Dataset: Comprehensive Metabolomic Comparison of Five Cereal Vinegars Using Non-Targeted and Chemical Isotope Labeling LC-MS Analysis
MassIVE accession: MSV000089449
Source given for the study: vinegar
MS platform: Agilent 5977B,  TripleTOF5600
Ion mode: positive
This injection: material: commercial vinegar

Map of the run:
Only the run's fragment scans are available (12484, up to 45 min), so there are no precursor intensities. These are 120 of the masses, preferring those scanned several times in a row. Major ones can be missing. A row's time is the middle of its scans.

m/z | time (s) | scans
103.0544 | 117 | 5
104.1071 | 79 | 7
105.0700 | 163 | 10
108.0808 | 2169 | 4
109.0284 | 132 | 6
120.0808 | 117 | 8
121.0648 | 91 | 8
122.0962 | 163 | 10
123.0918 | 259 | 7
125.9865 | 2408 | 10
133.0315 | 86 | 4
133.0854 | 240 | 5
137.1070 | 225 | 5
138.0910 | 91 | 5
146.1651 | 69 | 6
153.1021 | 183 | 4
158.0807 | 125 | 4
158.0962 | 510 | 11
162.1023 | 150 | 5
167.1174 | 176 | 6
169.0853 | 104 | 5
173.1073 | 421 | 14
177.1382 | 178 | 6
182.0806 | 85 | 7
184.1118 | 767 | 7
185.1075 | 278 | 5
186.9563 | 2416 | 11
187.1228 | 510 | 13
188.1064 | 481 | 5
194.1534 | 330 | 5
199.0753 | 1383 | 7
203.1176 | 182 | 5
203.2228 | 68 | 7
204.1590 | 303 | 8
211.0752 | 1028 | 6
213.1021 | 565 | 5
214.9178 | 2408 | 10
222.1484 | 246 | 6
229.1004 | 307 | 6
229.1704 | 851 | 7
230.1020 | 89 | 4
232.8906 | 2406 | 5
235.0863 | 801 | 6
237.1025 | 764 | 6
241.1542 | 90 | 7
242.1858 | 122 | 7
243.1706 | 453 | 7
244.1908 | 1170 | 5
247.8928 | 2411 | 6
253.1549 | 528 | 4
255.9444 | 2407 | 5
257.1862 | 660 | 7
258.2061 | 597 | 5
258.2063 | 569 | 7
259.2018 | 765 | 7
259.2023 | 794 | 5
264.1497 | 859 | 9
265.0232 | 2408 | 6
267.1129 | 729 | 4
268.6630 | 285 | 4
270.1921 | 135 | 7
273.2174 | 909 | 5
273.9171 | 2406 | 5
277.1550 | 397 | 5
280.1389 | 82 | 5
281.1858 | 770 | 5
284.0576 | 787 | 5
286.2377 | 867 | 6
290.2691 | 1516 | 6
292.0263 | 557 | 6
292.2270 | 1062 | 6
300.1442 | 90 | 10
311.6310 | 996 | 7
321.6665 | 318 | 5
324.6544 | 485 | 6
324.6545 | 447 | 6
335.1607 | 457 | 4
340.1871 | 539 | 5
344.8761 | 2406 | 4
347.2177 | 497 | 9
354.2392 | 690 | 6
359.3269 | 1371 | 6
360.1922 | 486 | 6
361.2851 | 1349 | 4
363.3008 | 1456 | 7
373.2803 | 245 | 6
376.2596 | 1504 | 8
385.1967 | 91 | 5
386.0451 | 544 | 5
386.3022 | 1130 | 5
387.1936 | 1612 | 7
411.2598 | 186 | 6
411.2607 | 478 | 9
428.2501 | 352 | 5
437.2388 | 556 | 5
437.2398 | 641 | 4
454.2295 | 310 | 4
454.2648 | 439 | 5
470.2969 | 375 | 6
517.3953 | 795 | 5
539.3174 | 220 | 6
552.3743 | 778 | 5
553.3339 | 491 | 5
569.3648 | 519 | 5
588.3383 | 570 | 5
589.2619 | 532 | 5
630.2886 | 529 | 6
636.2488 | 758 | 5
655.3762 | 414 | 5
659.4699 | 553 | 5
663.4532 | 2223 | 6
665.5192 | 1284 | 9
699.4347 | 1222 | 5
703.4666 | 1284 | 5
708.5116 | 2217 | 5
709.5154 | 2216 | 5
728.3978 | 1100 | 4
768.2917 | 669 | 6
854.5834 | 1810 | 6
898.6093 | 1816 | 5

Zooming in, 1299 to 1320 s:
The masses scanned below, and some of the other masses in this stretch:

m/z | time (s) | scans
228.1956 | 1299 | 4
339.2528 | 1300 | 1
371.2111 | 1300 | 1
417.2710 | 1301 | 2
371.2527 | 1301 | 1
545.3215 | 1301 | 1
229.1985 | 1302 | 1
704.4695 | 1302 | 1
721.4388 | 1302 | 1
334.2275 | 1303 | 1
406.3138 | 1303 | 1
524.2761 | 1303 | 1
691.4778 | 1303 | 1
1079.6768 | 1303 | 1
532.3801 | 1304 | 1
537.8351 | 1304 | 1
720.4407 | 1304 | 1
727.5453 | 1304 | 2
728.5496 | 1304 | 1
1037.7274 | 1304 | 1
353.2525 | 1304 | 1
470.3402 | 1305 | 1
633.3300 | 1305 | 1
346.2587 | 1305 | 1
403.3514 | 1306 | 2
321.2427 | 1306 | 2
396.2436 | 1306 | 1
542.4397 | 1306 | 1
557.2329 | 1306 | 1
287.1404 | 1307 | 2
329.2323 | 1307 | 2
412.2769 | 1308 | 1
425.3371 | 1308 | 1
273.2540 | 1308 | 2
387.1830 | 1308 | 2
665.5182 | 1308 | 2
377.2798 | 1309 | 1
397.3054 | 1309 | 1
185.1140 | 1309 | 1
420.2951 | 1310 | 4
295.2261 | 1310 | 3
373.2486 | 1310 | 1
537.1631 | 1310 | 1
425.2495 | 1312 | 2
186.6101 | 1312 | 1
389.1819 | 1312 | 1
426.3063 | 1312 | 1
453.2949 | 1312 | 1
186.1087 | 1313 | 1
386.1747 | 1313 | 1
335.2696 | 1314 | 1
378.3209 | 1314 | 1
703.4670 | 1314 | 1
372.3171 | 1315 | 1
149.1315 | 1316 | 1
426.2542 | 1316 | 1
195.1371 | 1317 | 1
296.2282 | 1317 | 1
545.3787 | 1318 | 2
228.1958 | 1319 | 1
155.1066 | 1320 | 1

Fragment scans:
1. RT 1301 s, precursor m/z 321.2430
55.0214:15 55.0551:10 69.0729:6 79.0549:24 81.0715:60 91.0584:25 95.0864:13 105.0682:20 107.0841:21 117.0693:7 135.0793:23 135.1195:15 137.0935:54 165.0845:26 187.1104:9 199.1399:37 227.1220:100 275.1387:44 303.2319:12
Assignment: Likely formula C20H32O3 ([M+H]+, ion C20H33O3+). Some main peaks are unassigned, so the spectrum may be mixed.

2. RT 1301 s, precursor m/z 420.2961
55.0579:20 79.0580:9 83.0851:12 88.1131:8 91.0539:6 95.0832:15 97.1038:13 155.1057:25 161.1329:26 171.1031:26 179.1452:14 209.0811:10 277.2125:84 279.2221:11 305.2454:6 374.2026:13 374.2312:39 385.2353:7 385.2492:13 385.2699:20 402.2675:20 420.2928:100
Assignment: Fragments with one fitting formula: 161.1329 C12H17+, 91.0539 C7H7+, 88.1131 C5H14N+, 83.0851 C6H11+. No confident formula. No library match.

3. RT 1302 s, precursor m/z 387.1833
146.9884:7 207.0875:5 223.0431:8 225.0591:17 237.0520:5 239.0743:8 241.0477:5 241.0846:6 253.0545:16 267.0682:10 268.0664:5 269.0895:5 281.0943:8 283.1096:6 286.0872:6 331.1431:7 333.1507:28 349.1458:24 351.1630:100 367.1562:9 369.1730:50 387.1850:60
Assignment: Neutral losses: H2O to 369.1730, 2 H2O to 351.1630, 3 H2O to 333.1507. Tentative formulas, best first: C20H24FN4O3+ 0.15. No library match.

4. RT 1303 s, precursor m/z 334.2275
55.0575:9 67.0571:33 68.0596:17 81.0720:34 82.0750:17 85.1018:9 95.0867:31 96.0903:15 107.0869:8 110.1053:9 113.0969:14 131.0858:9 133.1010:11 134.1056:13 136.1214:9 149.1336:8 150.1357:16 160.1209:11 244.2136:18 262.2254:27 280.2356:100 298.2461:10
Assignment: Fragments with one fitting formula: 149.1336 C11H17+, 133.1010 C10H13+, 131.0858 C10H11+, 113.0969 C7H13O+, 95.0867 C7H11+, 85.1018 C6H13+. No confident formula. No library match.

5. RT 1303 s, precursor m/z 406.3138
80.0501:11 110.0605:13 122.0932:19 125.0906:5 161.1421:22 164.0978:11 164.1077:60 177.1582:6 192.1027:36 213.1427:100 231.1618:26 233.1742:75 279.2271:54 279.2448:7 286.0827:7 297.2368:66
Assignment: Fragments with one fitting formula: 164.1077 C10H14NO+, 80.0501 C5H6N+. No confident formula. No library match.

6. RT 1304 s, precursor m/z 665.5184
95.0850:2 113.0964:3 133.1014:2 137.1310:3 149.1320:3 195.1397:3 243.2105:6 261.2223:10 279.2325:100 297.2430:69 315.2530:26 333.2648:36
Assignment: Composition C36H73O10+; not identified further. Class: Fatty Acyls.
Fragment ions: m/z 333.2648 C18H37O5+; m/z 315.2530 C18H35O4+; m/z 297.2430 C18H33O3+; m/z 279.2325 C18H31O2+; m/z 261.2223 C18H29O+; m/z 243.2105 C18H27+

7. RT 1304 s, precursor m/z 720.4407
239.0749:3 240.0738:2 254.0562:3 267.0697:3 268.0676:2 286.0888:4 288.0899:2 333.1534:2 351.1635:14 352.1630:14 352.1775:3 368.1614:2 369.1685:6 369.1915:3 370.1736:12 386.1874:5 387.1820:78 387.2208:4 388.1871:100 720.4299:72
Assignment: Tentative formulas, best first: C36H67NO11P+ 0.11. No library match.

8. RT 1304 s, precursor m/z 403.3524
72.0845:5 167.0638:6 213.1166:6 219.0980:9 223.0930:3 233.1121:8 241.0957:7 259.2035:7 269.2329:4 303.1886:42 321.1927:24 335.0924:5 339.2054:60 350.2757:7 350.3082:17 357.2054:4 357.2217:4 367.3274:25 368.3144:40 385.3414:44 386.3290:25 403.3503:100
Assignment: Neutral losses: H2O to 385.3414, H2O + NH3 to 368.3144. No confident formula. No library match.

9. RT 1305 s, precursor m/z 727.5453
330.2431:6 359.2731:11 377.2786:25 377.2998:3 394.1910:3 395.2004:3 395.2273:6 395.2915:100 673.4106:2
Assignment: Tentative formulas, best first: C40H75N2O9+ 0.10. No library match.

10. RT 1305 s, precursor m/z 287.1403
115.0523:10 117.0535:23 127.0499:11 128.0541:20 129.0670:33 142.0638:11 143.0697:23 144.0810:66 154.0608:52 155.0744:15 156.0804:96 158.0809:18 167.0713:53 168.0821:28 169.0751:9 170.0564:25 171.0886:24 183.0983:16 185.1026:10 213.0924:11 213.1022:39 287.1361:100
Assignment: Fragments with one fitting formula: 156.0804 C11H10N+, 144.0810 C10H10N+, 127.0499 C5H7N2O2+, 117.0535 C5H9O3+. Tentative formulas, best first: C16H19N2O3+ 0.13. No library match.

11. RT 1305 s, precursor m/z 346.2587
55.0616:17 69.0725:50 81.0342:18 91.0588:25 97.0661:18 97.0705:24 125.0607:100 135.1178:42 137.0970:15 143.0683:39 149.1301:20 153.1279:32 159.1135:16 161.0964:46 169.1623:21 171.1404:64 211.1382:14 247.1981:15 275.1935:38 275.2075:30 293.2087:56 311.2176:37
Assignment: Fragments with one fitting formula: 137.0970 C9H13O+, 135.1178 C10H15+, 125.0607 C7H9O2+, 81.0342 C5H5O+. No confident formula. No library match.

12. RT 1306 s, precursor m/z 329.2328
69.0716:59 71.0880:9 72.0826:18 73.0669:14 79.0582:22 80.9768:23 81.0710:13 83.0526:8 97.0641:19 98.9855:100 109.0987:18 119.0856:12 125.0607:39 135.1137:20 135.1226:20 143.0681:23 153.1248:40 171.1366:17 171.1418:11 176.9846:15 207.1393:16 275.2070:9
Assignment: Fragments with one fitting formula: 125.0607 C7H9O2+, 119.0856 C9H11+, 81.0710 C6H9+. No confident formula. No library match.

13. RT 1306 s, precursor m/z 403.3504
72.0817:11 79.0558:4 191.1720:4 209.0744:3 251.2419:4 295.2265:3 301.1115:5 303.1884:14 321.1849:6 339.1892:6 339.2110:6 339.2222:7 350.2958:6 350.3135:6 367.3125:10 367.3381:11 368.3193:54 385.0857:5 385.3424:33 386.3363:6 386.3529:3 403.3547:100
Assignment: Neutral losses: H2O to 385.3424. Fragments with one fitting formula: 72.0817 C4H10N+. No confident formula. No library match.

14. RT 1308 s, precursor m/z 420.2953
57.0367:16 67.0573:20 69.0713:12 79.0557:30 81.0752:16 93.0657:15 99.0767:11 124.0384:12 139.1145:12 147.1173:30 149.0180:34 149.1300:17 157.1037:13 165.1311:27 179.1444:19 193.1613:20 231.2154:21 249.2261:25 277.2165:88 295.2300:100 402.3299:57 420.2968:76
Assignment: Fragments with one fitting formula: 147.1173 C11H15+. No confident formula. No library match.

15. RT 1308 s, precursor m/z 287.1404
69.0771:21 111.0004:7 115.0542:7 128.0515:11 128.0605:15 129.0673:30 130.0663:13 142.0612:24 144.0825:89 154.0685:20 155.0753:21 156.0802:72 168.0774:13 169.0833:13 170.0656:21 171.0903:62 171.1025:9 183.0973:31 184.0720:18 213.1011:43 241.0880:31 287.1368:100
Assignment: Best ion formula, uncertain: C16H19N2O3+. A better scan would help confirm this.

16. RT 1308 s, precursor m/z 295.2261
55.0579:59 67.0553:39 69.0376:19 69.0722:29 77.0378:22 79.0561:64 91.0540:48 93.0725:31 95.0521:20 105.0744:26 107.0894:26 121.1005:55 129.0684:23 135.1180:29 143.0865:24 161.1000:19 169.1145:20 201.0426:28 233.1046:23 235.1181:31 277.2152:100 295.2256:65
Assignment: Composition C18H31O3+; not identified further. Some main peaks are unassigned, so the spectrum may be mixed.

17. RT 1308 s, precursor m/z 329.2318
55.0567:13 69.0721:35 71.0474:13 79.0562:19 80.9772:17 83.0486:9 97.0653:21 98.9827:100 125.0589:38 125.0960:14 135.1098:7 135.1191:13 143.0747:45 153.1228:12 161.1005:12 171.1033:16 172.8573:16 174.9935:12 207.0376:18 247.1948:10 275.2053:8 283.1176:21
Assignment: Best ion formula, uncertain: C18H33O5+. Some main peaks are unassigned, so the spectrum may be mixed.

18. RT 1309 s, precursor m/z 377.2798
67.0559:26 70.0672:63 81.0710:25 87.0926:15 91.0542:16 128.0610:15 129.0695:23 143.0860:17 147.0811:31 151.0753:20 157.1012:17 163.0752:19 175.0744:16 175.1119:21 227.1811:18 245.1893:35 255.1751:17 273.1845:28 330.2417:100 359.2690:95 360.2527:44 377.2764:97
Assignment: Neutral losses: NH3 to 360.2527, H2O to 359.2690. Fragments with one fitting formula: 157.1012 C12H13+, 143.0860 C11H11+, 129.0695 C10H9+, 91.0542 C7H7+, 87.0926 C4H11N2+, 81.0710 C6H9+. No confident formula. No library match.

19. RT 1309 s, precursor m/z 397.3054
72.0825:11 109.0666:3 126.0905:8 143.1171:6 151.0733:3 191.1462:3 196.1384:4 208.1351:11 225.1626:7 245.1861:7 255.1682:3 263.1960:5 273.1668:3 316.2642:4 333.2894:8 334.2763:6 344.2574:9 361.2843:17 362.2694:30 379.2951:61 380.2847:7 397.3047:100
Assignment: Best ion formula, uncertain: C22H41N2O4+. The call may need more than this one scan.
Fragment ions: m/z 397.3047 C22H41N2O4+ precursor; m/z 379.2951 C22H39N2O3+; m/z 362.2694 C22H36NO3+; m/z 361.2843 C22H37N2O2+; m/z 344.2574 C22H34NO2+; m/z 334.2763 C21H36NO2+; m/z 333.2894 C21H37N2O+; m/z 316.2642 C21H34NO+; m/z 263.1960 C12H27N2O4+; m/z 245.1861 C12H25N2O3+; m/z 143.1171 C7H15N2O+; m/z 126.0905 C7H12NO+

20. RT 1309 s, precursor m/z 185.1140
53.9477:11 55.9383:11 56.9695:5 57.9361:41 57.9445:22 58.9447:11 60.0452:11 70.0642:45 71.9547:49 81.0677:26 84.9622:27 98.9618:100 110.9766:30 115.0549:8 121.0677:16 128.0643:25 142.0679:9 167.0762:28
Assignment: No confident formula. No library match.

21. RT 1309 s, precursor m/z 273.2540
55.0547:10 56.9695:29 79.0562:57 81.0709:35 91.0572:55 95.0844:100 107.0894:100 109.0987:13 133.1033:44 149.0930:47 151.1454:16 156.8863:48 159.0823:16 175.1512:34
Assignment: Fragments with one fitting formula: 55.0547 C4H7+. No confident formula. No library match.

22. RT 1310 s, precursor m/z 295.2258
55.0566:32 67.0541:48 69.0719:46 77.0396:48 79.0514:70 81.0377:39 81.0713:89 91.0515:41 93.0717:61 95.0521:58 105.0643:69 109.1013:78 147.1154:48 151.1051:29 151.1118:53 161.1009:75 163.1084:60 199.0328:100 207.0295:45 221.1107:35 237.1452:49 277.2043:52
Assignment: Composition C18H31O3+; not identified further. Some main peaks are unassigned, so the spectrum may be mixed.

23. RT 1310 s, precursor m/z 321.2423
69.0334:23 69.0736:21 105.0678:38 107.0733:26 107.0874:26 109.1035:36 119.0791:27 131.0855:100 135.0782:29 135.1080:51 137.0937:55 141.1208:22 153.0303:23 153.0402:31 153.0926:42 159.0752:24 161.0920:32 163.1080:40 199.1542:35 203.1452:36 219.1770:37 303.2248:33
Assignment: Fragments with one fitting formula: 131.0855 C10H11+. No confident formula. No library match.

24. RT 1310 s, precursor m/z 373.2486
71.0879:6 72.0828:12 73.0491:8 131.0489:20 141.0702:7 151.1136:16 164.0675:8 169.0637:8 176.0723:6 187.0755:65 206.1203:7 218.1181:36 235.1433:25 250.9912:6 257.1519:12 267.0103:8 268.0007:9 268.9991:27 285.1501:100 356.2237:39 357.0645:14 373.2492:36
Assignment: Likely formula C22H32N2O3 ([M+H]+, ion C22H33N2O3+).
Fragment ions: m/z 373.2492 C22H33N2O3+ precursor; m/z 356.2237 C22H30NO3+; m/z 285.1501 C18H21O3+; m/z 257.1519 C17H21O2+; m/z 235.1433 C13H19N2O2+; m/z 218.1181 C13H16NO2+; m/z 187.0755 C12H11O2+; m/z 169.0637 C12H9O+; m/z 141.0702 C11H9+; m/z 131.0489 C9H7O+

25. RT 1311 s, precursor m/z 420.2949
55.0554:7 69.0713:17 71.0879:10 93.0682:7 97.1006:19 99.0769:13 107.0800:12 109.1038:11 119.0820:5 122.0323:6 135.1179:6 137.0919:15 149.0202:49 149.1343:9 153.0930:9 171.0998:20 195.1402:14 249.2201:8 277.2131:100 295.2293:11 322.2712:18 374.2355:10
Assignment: Fragments with one fitting formula: 135.1179 C10H15+, 97.1006 C7H13+, 55.0554 C4H7+. No confident formula. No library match.

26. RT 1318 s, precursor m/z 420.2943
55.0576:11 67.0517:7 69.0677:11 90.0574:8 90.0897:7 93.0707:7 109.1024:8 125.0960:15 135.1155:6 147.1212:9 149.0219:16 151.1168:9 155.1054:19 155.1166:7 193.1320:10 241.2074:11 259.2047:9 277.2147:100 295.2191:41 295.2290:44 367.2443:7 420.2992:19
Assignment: Fragments with one fitting formula: 109.1024 C8H13+, 93.0707 C7H9+. No confident formula. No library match.

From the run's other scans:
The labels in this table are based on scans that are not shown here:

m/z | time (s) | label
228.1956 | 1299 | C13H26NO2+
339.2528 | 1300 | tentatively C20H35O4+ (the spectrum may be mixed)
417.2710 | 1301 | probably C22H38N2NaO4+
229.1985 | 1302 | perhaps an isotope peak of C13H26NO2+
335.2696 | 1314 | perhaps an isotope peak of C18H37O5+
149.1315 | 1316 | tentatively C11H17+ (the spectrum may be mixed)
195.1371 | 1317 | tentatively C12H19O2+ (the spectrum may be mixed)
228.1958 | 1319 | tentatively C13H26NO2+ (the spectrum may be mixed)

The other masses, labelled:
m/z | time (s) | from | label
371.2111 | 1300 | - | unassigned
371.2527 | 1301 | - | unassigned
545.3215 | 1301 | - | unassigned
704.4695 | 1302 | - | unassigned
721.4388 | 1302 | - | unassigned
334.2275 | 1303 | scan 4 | unassigned
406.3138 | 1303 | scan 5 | unassigned
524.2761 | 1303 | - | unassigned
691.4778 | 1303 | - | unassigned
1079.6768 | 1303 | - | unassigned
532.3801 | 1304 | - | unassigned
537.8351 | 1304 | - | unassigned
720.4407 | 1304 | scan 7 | unassigned
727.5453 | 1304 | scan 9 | unassigned
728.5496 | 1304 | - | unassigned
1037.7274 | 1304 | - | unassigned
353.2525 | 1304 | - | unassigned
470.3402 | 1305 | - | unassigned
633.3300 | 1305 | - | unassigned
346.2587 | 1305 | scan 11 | unassigned
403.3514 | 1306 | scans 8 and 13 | unassigned
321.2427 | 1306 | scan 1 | probably C20H32O3 [M+H]+ (the spectrum may be mixed)
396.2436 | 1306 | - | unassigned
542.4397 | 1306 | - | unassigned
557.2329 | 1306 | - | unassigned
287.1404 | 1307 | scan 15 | tentatively C16H19N2O3+
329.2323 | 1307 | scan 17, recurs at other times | tentatively C18H33O5+ (the spectrum may be mixed) (perhaps background, or a peak's tail)
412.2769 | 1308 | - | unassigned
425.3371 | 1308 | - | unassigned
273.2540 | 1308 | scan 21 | unassigned
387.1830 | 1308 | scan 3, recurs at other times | unassigned (perhaps background, or a peak's tail)
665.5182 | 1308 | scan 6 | C36H73O10+
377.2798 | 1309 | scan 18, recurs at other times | unassigned (perhaps background, or a peak's tail)
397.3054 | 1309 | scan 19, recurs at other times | tentatively C22H41N2O4+ (perhaps background, or a peak's tail)
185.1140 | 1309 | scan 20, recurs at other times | unassigned (perhaps background, or a peak's tail)
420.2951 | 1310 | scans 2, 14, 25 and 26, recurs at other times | unassigned (perhaps background, or a peak's tail)
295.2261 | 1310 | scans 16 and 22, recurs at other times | probably C18H31O3+ (the spectrum may be mixed) (perhaps background, or a peak's tail)
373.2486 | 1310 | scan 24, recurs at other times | probably C22H32N2O3 [M+H]+ (perhaps background, or a peak's tail)
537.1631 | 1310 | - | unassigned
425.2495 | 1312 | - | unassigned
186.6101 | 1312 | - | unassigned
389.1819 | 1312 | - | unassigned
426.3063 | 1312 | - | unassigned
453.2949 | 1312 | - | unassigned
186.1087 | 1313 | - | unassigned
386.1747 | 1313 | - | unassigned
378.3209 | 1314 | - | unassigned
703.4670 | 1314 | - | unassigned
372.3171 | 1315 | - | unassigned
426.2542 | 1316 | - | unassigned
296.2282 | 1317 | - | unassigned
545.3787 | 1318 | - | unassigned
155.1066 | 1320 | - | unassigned